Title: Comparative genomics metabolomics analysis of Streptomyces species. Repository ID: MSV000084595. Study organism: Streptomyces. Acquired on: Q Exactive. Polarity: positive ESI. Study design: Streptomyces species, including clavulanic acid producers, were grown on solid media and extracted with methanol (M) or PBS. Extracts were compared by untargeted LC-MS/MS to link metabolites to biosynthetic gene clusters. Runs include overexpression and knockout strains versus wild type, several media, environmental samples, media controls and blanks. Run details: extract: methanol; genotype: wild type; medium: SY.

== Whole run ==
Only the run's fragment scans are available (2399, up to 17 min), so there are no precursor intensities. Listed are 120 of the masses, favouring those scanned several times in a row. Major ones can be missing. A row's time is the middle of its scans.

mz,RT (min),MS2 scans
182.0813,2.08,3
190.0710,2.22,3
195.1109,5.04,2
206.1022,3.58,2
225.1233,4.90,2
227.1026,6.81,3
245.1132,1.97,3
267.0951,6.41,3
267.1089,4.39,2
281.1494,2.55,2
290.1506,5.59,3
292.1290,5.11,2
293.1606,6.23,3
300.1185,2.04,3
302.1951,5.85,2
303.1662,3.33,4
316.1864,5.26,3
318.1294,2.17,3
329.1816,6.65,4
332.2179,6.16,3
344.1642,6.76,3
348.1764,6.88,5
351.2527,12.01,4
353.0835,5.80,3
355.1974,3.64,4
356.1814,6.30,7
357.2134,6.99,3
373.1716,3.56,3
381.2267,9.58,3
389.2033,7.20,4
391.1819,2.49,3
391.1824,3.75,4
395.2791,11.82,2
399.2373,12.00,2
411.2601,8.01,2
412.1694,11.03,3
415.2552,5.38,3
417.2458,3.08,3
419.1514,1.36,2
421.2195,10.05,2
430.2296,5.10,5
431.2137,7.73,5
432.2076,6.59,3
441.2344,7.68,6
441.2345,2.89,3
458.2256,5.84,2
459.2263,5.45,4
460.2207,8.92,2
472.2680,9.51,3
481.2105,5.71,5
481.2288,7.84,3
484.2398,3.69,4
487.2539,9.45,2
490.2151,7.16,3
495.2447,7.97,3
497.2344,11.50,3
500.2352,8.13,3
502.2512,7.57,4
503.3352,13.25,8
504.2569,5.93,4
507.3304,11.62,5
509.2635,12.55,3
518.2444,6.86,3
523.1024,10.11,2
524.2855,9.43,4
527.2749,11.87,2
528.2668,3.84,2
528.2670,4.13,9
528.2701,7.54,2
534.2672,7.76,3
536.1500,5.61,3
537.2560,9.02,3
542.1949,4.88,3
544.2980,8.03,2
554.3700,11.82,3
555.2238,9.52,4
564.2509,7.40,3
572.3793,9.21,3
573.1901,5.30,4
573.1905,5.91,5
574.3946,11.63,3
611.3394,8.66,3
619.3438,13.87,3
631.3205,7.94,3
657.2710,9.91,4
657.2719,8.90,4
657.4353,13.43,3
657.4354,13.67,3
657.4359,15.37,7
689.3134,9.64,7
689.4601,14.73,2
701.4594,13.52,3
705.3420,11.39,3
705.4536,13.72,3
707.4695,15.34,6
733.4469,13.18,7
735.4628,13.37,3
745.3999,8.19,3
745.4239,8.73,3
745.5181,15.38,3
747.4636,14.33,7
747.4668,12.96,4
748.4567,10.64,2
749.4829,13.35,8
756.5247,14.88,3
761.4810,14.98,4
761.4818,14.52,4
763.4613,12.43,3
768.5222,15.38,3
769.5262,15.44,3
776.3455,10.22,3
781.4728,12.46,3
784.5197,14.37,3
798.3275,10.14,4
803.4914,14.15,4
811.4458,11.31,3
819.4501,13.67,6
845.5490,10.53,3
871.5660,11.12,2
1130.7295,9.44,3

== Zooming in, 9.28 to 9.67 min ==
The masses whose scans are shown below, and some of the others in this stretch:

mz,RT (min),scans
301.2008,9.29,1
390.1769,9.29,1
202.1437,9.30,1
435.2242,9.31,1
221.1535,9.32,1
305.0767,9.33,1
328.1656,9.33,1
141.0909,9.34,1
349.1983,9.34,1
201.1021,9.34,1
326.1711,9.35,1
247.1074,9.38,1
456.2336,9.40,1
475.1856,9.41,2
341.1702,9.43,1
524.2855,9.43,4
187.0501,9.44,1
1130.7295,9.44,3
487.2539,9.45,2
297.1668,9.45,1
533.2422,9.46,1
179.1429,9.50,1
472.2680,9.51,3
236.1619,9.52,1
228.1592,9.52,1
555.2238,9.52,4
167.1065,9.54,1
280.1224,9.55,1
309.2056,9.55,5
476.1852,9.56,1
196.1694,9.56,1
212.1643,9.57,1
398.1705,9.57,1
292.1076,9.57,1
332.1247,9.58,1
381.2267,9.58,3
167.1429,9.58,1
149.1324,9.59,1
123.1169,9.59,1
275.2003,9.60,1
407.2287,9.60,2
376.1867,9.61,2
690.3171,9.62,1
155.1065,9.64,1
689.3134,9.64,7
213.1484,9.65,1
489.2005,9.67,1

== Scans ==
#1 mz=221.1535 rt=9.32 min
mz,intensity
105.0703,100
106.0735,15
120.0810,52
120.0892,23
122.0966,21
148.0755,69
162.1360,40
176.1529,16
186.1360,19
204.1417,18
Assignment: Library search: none. No formula scored well. Small ions: 148.0755 C9H10NO+, 105.0703 C8H9+.

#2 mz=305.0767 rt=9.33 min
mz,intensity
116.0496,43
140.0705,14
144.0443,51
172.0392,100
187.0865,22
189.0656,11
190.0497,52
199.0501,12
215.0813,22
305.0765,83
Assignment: Fragment formulas: 215.0813 C12H11N2O2+, 190.0497 C10H8NO3+, 187.0865 C11H11N2O+, 172.0392 C10H6NO2+, 144.0443 C9H6NO+, 116.0496 C8H6N+. [M+H]+ of C14H12N2O6; a weak lead is 2-(2-oxo-1,2-dihydroquinoline-4-carboxamido)succinic acid, O=C(O)CC(NC(=O)c1cc(O)nc2ccccc12)C(=O)O or something close to it. Estimated probability 0.50.
Candidates for C14H12N2O6 [M+H]+, with the chance of each:
0.30 2-(2-oxo-1,2-dihydroquinoline-4-carboxamido)succinic acid, O=C(O)CC(NC(=O)c1cc(O)nc2ccccc12)C(=O)O
0.70 other

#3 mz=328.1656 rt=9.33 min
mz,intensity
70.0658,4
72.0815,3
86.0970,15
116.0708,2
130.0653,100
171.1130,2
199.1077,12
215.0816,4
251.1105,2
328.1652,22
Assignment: Best ion formula, uncertain: C18H22N3O3+. Another ion of the same compound would help confirm this. Estimated probability 0.83.

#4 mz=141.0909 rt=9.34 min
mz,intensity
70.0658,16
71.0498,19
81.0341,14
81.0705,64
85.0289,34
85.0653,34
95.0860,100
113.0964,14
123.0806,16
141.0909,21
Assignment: Formula only (level 4): ion C8H13O2+; adduct uncertain.

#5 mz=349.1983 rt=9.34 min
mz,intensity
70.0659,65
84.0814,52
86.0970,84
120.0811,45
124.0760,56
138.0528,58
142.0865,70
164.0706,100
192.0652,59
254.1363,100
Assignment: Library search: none. No formula scored well. Small ions: 142.0865 C7H12NO2+, 124.0760 C7H10NO+, 120.0811 C8H10N+, 86.0970 C5H12N+, 84.0814 C5H10N+.

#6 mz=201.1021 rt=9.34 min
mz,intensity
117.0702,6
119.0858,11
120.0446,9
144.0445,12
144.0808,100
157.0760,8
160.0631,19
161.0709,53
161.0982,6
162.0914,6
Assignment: Fragment formulas: 161.0709 C9H9N2O+, 144.0808 C10H10N+. Best ion formula, uncertain: C12H13N2O+. Estimated probability 0.77.

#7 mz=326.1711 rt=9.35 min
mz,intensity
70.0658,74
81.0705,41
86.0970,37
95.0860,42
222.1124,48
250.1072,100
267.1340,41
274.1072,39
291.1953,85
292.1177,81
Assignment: Best ion formula, uncertain: C15H24N3O5+. This spectrum alone may not be enough to confirm it. Estimated probability 0.72.

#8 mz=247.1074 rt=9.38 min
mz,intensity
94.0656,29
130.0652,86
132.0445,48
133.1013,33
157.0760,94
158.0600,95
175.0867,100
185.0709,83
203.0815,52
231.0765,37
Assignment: Fragments: 203.0815 C11H11N2O2+, 185.0709 C11H9N2O+, 175.0867 C10H11N2O+, 158.0600 C10H8NO+, 157.0760 C10H9N2+, 130.0652 C9H8N+. Best ion formula, uncertain: C13H15N2O3+. Estimated probability 0.67.

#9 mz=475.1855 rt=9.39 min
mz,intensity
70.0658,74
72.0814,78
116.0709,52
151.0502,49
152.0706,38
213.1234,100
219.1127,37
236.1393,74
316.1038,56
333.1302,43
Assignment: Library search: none. No formula scored well. Small ions: 152.0706 C8H10NO2+, 151.0502 C7H7N2O2+, 116.0709 C5H10NO2+.

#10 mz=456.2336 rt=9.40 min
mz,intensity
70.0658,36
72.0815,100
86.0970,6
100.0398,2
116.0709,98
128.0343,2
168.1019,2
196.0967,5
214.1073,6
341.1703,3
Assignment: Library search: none. No formula scored well. Small ions: 116.0709 C5H10NO2+, 86.0970 C5H12N+.

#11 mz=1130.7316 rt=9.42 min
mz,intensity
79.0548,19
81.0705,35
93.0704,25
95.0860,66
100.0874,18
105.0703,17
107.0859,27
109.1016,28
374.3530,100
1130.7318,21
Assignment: Likely formula C58H103N3O18 ([M+H]+, ion C58H104N3O18+). Estimated probability 0.96.

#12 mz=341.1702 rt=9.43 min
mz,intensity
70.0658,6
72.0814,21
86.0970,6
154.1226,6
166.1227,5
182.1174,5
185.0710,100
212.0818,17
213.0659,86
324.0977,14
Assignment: Likely formula C16H24N2O6 ([M+H]+, ion C16H25N2O6+). This scan alone may not settle the call. Estimated probability 0.81.
Candidates for C16H24N2O6 [M+H]+, with the chance of each:
0.23 Pirisudanol, Cc1ncc(COC(=O)CCC(=O)OCCN(C)C)c(CO)c1O
0.77 other

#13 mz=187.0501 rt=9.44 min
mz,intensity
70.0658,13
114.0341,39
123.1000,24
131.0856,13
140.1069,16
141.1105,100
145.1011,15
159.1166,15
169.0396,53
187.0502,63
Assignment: Best ion formula, uncertain: C10H7N2O2+.

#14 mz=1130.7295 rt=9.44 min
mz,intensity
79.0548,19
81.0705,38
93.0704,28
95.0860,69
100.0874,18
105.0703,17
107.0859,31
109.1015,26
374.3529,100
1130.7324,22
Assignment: Likely formula C58H103N3O18 ([M+H]+, ion C58H104N3O18+). Estimated probability 0.96.

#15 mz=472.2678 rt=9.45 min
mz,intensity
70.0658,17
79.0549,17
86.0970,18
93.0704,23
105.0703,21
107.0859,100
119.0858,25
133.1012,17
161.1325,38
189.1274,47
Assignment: Best ion formula, uncertain: C27H38NO6+. This scan alone may not settle the call. Estimated probability 0.81.

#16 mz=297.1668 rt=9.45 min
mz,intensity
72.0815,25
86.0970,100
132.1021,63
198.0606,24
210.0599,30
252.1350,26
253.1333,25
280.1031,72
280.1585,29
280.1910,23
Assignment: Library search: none. No formula scored well. Small ions: 132.1021 C6H14NO2+, 86.0970 C5H12N+.

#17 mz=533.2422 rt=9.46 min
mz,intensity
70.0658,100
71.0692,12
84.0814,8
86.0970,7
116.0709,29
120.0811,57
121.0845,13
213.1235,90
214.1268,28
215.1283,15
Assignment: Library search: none. No formula scored well. Small ions: 120.0811 C8H10N+, 116.0709 C5H10NO2+, 86.0970 C5H12N+, 84.0814 C5H10N+.

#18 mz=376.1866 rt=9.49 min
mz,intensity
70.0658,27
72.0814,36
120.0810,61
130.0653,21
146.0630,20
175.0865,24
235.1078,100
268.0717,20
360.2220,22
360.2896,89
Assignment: Best ion formula, uncertain: C19H26N3O5+. Estimated probability 0.63.

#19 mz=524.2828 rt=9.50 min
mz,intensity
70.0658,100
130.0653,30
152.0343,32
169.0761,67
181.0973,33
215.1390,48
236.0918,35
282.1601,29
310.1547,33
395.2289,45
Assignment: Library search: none. No formula scored well. Small ions: 152.0343 C7H6NO3+, 130.0653 C9H8N+.

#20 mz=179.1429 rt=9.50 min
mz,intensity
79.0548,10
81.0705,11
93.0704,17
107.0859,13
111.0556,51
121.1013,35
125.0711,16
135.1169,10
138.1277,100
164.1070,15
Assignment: Likely formula C12H18O ([M+H]+, ion C12H19O+). Some main peaks are unassigned, so the spectrum may be mixed.

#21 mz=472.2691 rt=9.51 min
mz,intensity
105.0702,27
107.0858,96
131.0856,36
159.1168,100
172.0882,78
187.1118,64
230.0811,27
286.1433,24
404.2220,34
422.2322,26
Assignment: Ion formula C27H38NO6+; adduct and structure open. Estimated probability 0.97.

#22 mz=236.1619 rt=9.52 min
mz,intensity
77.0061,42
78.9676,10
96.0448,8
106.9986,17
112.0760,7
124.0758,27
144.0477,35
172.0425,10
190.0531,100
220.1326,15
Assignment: Ion formula C12H23NNaO2+; adduct and structure open. Another ion of the same compound would help confirm this. Some main peaks are unassigned, so the spectrum may be mixed.

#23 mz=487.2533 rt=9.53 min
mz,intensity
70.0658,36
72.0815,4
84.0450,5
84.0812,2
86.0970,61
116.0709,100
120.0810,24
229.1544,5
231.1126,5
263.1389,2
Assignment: Best ion formula, uncertain: C25H35N4O6+. Estimated probability 0.66.
Candidates for C25H34N4O6 [M+H]+, with the chance of each:
0.14 CC(C)CC(NC(=O)C(Cc1ccccc1)NC(=O)C1CCC(=O)N1)C(=O)N1CCCC1C(=O)O (in silico)
0.86 other

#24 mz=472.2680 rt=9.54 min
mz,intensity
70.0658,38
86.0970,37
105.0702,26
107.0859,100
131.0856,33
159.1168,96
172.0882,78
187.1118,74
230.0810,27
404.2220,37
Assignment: Ion formula C27H38NO6+; adduct and structure open. Estimated probability 0.97.

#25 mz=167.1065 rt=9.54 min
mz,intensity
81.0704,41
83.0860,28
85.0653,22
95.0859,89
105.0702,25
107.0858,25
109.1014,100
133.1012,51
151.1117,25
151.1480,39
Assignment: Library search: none. No formula scored well. Losses from the precursor: C2H4O2 to 107.0858. Small ions: 133.1012 C10H13+, 109.1014 C8H13+, 95.0859 C7H11+, 83.0860 C6H11+, 81.0704 C6H9+.

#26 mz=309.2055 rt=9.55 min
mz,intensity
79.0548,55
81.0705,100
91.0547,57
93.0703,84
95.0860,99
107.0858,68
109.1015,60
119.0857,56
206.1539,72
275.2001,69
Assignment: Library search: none. No formula scored well. Small ions: 109.1015 C8H13+, 107.0858 C8H11+, 95.0860 C7H11+, 93.0703 C7H9+, 81.0705 C6H9+.

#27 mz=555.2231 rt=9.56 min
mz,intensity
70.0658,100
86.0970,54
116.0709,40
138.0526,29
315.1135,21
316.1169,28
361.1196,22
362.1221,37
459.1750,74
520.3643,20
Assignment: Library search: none. No formula scored well. Small ions: 116.0709 C5H10NO2+, 86.0970 C5H12N+.

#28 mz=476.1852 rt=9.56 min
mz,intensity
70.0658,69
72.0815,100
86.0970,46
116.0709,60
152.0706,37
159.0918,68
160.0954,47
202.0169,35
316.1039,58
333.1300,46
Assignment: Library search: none. No formula scored well. Small ions: 159.0918 C10H11N2+, 152.0706 C8H10NO2+, 116.0709 C5H10NO2+, 86.0970 C5H12N+.

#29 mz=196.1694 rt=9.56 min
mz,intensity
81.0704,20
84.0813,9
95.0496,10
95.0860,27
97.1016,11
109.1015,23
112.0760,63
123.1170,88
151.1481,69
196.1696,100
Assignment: Elutes with scan 20, and together they fit one molecule, C12H18O, as [M+H]+ there and [M+NH4]+ here. The ion is then C12H22NO+.

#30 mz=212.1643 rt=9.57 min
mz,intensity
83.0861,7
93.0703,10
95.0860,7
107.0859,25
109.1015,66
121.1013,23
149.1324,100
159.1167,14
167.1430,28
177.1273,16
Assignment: Fragment formulas: 167.1430 C11H19O+, 149.1324 C11H17+, 109.1015 C8H13+. Ion formula C12H22NO2+; adduct and structure open. Estimated probability 1.00.

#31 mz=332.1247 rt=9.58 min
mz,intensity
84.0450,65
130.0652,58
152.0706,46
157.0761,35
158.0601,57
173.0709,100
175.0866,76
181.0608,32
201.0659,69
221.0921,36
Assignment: Best ion formula, uncertain: C16H18N3O5+. Estimated probability 0.58.

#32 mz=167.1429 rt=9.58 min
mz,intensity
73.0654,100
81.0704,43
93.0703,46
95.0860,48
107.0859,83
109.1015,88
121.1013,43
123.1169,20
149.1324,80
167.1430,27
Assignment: Ion formula C11H19O+; adduct and structure open. Estimated probability 1.00.

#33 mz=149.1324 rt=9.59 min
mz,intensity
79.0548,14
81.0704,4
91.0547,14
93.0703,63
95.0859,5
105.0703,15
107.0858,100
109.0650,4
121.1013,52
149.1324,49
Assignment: Assigned product ions: 121.1013 C9H13+, 107.0858 C8H11+, 93.0703 C7H9+. Ion formula C11H17+; adduct and structure open. Estimated probability 1.00.

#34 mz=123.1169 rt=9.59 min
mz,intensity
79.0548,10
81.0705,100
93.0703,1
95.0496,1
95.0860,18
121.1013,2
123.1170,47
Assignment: Ion formula C9H15+; adduct and structure open. Estimated probability 1.00.

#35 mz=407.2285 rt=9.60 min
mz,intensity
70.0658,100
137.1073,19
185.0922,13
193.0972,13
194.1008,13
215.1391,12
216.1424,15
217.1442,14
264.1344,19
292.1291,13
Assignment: Best ion formula, uncertain: C20H31N4O5+. Estimated probability 0.65.

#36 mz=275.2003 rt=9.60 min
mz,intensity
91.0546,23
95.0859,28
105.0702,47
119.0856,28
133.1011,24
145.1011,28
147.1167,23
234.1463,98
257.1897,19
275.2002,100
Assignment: Ion formula C18H27O2+; adduct and structure open. Estimated probability 1.00.

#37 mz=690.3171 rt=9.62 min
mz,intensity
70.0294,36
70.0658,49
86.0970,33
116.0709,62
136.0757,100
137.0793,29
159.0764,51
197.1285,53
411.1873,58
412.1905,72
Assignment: Likely formula C32H44N6O11 ([M+H]+, ion C32H45N6O11+). What was isolated is the M+1 isotope of that ion. Estimated probability 0.81.

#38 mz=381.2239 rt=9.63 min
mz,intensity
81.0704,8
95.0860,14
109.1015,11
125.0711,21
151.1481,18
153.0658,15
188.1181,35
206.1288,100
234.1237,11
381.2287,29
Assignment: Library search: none. No formula scored well. Small ions: 153.0658 C7H9N2O2+, 151.1481 C11H19+, 125.0711 C6H9N2O+, 109.1015 C8H13+, 95.0860 C7H11+.

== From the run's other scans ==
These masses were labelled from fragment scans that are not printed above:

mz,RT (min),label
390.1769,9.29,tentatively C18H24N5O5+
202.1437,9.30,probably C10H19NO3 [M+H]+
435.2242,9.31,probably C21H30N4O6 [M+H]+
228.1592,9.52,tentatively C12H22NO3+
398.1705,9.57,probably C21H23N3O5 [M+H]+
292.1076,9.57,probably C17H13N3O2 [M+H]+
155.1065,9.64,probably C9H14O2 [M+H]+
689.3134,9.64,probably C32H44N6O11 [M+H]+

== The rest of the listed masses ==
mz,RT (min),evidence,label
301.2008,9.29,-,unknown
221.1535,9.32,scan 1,unknown
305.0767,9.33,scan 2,"tentatively 2-(2-oxo-1,2-dihydroquinoline-4-carboxamido)succinic acid or an isomer, C14H12N2O6 [M+H]+"
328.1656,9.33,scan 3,tentatively C18H22N3O3+
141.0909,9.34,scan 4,C8H13O2+
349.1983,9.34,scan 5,unknown
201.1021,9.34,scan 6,tentatively C12H13N2O+
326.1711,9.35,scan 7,tentatively C15H24N3O5+
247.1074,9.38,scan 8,tentatively C13H15N2O3+
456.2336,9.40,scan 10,unknown
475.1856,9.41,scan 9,unknown
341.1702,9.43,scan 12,probably C16H24N2O6 [M+H]+
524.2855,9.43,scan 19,unknown
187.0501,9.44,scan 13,tentatively C10H7N2O2+
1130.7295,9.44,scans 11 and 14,probably C58H103N3O18 [M+H]+
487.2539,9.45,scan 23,tentatively C25H35N4O6+
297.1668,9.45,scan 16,unknown
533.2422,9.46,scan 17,unknown
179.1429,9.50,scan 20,probably C12H18O [M+H]+ (the spectrum may be mixed)
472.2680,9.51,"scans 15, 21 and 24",tentatively C27H38NO6+
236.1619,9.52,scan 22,probably C12H23NNaO2+ (the spectrum may be mixed)
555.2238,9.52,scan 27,unknown
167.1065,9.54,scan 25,unknown
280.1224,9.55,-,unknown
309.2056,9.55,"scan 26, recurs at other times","unknown (perhaps background, or a peak's tail)"
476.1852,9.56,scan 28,unknown
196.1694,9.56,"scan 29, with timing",probably [M+NH4]+ of the molecule that gives 179.1429 (C12H18O)
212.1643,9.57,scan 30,C12H22NO2+
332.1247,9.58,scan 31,tentatively C16H18N3O5+
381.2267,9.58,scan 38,unknown
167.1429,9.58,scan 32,C11H19O+
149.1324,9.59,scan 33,C11H17+
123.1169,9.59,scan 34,C9H15+
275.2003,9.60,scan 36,C18H27O2+
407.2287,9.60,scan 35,tentatively C20H31N4O5+
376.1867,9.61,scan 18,tentatively C19H26N3O5+
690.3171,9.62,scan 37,perhaps an isotope peak of C32H45N6O11+
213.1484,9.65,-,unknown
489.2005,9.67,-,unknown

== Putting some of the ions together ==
- At 9.50 min, 2 masses probably come from one molecule, C12H18O: 179.1429 [M+H]+ and 196.1694 [M+NH4]+.